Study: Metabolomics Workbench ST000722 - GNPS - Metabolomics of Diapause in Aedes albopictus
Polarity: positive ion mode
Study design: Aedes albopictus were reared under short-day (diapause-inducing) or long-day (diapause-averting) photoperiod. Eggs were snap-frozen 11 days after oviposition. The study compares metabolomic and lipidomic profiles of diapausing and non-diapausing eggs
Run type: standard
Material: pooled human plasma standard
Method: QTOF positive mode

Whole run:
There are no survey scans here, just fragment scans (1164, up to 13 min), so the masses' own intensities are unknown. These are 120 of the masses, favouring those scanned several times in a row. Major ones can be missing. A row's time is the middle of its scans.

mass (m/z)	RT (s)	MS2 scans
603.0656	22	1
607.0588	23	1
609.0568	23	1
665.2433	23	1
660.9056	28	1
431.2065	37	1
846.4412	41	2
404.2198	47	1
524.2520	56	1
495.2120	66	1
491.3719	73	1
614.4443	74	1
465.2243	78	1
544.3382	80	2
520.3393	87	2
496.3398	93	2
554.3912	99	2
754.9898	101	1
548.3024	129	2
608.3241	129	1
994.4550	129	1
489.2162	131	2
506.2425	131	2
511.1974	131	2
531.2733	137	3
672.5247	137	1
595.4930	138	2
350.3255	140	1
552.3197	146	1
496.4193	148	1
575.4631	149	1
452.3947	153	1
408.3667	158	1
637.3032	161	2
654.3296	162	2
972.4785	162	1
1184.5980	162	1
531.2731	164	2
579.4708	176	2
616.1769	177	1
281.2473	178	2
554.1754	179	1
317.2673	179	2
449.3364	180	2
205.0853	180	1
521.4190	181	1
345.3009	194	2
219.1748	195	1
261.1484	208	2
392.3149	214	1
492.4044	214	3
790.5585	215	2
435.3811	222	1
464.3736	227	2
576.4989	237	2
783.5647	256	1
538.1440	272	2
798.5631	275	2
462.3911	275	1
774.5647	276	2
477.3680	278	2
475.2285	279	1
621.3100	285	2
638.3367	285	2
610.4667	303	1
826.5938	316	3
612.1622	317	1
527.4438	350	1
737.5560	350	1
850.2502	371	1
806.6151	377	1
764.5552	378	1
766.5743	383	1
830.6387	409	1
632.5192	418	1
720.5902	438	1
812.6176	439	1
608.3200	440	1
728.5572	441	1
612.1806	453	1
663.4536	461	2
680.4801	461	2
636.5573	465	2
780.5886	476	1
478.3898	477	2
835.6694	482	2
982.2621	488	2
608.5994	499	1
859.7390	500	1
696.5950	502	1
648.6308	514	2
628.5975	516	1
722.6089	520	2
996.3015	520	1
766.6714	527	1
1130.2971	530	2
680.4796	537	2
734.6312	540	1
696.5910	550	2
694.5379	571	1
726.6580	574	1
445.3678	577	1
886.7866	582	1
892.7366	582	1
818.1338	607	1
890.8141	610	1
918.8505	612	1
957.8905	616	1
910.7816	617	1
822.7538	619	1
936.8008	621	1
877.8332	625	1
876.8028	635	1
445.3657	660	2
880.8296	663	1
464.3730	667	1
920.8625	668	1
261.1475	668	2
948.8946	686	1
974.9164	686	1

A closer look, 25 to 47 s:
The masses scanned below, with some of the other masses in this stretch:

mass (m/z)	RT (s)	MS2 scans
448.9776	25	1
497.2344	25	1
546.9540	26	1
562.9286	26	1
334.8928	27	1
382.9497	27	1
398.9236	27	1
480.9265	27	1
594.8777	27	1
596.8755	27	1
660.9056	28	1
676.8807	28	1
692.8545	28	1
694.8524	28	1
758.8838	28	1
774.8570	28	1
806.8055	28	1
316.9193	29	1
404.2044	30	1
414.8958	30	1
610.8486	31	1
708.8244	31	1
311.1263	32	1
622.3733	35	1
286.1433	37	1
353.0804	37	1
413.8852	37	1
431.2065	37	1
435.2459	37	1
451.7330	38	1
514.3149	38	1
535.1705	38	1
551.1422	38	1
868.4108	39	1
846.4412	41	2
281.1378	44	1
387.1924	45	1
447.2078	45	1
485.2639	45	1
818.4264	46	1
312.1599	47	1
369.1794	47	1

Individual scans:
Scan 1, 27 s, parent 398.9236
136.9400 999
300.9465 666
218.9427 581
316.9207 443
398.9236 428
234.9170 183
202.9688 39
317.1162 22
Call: Reads as inorganic or metal-containing ion.

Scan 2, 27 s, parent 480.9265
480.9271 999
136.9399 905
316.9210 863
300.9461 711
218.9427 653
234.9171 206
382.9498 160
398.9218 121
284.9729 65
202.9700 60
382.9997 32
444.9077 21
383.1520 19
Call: Reads as inorganic or metal-containing ion.

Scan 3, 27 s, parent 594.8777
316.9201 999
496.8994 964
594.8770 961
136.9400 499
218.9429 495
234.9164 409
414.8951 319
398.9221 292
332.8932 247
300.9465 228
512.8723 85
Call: Reads as inorganic or metal-containing ion.

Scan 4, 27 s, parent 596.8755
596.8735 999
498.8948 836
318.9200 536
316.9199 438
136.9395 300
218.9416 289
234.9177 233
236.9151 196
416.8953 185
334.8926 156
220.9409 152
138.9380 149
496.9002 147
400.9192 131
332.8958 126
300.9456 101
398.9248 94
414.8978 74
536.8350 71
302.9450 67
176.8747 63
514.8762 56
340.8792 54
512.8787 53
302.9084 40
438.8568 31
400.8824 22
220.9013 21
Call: Reads as inorganic or metal-containing ion.

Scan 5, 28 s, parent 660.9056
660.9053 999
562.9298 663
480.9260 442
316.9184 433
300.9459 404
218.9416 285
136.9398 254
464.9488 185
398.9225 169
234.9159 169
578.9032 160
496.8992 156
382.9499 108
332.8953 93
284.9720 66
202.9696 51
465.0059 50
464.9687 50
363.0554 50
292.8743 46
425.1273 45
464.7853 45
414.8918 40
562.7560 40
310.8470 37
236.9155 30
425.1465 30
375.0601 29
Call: Reads as inorganic or metal-containing ion.

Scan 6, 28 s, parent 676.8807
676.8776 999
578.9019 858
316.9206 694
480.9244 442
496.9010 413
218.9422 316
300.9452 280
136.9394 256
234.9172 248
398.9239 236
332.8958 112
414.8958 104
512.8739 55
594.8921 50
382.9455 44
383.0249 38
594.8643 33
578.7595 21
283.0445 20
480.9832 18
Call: Reads as inorganic or metal-containing ion.

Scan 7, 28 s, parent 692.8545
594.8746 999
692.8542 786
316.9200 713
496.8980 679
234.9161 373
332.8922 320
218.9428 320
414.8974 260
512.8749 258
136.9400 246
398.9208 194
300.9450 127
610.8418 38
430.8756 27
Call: Reads as inorganic or metal-containing ion.

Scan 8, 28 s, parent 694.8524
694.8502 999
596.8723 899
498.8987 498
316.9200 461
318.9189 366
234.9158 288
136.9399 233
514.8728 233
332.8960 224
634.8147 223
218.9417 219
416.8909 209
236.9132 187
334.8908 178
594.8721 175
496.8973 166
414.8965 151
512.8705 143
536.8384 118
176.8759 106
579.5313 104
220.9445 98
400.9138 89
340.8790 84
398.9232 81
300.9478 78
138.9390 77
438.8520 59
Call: Reads as inorganic or metal-containing ion.

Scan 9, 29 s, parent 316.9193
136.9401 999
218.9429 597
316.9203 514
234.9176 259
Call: Likely salt cluster ion: C4H9O8PNaK2+.

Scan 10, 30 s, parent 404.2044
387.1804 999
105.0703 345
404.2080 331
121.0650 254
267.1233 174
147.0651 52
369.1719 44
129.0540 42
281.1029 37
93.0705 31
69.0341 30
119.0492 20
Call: Likely formula C22H26O6 ([M+NH4]+, ion C22H30NO6+).
Fragment ions:
  105.0703 = C8H9+
  121.0650 = C8H9O+
  129.0540 = C6H9O3+
  147.0651 = C6H11O4+
  267.1233 = C14H19O5+
  387.1804 = C22H27O6+ loss of NH3
  404.2080 = C22H30NO6+ (precursor)
Structure candidates for C22H26O6 [M+NH4]+, most likely first:
  47% Cc1ccc(C2OC3COC(c4ccc(C)cc4)OC3C(C(O)CO)O2)cc1
  6% Cc1cccc(C2OC3COC(c4cccc(C)c4)OC3C(C(O)CO)O2)c1
  5% Cc1ccccc1C1OC2COC(c3ccccc3C)OC2C(C(O)CO)O1
  4% Cc1ccc(C2OCC(C3OC(c4ccc(C)cc4)OC3C(O)CO)O2)cc1
  38% not listed

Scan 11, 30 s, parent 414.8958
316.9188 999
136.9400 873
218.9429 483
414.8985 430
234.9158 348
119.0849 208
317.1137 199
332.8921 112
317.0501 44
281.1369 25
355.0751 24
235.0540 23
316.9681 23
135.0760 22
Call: Reads as inorganic or metal-containing ion.

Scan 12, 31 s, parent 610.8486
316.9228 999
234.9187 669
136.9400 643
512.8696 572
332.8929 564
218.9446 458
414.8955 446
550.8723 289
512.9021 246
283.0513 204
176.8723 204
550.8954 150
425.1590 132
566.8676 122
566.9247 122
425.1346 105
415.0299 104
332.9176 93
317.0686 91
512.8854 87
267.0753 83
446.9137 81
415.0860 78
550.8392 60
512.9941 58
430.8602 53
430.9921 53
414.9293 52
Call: Reads as inorganic or metal-containing ion.

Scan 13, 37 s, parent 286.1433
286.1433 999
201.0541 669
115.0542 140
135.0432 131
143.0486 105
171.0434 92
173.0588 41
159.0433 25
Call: [M+H]+ of Piperine (C17H19NO3); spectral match. O=C(C=CC=Cc1ccc2c(c1)OCO2)N1CCCCC1 No standard was run, so an isomer is possible.
Fragment ions:
  115.0542 = C9H7+
  135.0432 = C8H7O2+
  143.0486 = C10H7O+
  159.0433 = C10H7O2+
  171.0434 = C11H7O2+
  173.0588 = C11H9O2+ (*C=CC=Cc1ccc2c(c1)OCO2)
  201.0541 = C12H9O3+ (*C(=O)C=CC=Cc1ccc2c(c1)OCO2)
  286.1433 = C17H20NO3+ (precursor)

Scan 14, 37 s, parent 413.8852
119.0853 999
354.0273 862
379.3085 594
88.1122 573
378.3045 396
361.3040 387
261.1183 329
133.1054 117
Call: Low-mass fragments fit 119.0853 C9H11+, 88.1122 C5H14N+.

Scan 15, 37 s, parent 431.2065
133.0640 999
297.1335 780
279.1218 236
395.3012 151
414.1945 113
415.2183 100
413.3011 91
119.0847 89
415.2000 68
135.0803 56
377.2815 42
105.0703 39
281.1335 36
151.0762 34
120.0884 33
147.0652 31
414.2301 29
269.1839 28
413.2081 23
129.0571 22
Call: Likely formula C24H30O7 ([M+H]+, ion C24H31O7+). A better scan would help confirm this.
Fragment ions:
  119.0847 = C9H11+
  133.0640 = C9H9O+
  135.0803 = C9H11O+
  279.1218 = C15H19O5+
  297.1335 = C15H21O6+

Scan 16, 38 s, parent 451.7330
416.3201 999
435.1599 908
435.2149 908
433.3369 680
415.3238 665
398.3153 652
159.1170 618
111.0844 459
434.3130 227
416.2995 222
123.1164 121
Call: Low-mass fragments fit 159.1170 C12H15+, 123.1164 C9H15+.

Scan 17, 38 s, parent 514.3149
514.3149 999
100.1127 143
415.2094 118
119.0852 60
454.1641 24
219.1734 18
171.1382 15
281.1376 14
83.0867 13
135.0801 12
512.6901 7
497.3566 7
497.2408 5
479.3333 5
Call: Tentative formulas, best first: C30H44NO6+ 0.65; C23H49NO9P+ 0.23. Under C30H44NO6+: peaks explained: 415.2094 C24H31O6+, 281.1376 C15H21O5+, 219.1734 C15H23O+, 171.1382 C10H19O2+, 135.0801 C9H11O+, 119.0852 C9H11+, 100.1127 C6H14N+.

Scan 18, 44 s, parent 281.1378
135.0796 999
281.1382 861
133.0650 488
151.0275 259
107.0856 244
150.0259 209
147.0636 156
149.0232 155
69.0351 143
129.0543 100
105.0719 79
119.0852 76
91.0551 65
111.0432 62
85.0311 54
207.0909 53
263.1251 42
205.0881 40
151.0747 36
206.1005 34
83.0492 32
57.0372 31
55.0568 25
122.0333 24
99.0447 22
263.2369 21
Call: Likely formula C15H20O5 ([M+H]+, ion C15H21O5+).
Fragment ions:
  91.0551 = C7H7+
  107.0856 = C8H11+
  111.0432 = C6H7O2+
  119.0852 = C9H11+
  129.0543 = C6H9O3+
  133.0650 = C9H9O+
  135.0796 = C9H11O+
  149.0232 = C8H5O3+
  281.1382 = C15H21O5+ (precursor)

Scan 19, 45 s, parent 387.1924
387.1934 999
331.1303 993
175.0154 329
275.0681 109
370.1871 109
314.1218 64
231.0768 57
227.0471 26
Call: Tentative formulas, best first: C19H32O6P+ 0.40. Mass differences fit C4H8 to 331.1303.

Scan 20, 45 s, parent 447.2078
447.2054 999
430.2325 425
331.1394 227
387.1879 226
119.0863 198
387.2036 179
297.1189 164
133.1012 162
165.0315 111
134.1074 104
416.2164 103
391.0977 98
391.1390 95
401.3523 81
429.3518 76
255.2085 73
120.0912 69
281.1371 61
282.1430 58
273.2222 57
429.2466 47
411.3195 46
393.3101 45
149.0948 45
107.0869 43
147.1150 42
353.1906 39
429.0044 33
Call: Mass differences fit C2H4O2 to 387.1879. Low-mass fragments fit 133.1012 C10H13+.

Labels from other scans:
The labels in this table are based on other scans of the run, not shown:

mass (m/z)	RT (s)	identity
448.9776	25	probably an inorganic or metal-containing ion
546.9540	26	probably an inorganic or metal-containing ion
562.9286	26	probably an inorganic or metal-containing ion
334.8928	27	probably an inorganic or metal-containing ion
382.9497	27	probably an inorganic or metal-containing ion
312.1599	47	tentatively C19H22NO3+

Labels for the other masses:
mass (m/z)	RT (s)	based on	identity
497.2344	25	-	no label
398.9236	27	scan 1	probably an inorganic or metal-containing ion
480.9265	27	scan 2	probably an inorganic or metal-containing ion
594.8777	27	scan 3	probably an inorganic or metal-containing ion
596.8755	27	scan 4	probably an inorganic or metal-containing ion
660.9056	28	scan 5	probably an inorganic or metal-containing ion
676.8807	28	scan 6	probably an inorganic or metal-containing ion
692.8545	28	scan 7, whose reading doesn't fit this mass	no label
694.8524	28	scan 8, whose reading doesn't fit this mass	no label
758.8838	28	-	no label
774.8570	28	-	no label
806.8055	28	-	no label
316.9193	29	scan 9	probably a salt cluster ion
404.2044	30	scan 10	probably C22H26O6 [M+NH4]+
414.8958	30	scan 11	probably an inorganic or metal-containing ion
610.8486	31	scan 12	probably an inorganic or metal-containing ion
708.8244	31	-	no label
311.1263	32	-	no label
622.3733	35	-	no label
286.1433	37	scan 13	putatively Piperine, C17H19NO3 [M+H]+
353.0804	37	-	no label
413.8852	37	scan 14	no label
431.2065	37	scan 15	probably C24H30O7 [M+H]+
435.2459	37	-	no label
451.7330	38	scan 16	no label
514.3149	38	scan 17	no label
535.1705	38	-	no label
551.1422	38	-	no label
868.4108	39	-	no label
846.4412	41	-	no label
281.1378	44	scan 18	probably C15H20O5 [M+H]+
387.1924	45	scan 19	no label
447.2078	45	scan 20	no label
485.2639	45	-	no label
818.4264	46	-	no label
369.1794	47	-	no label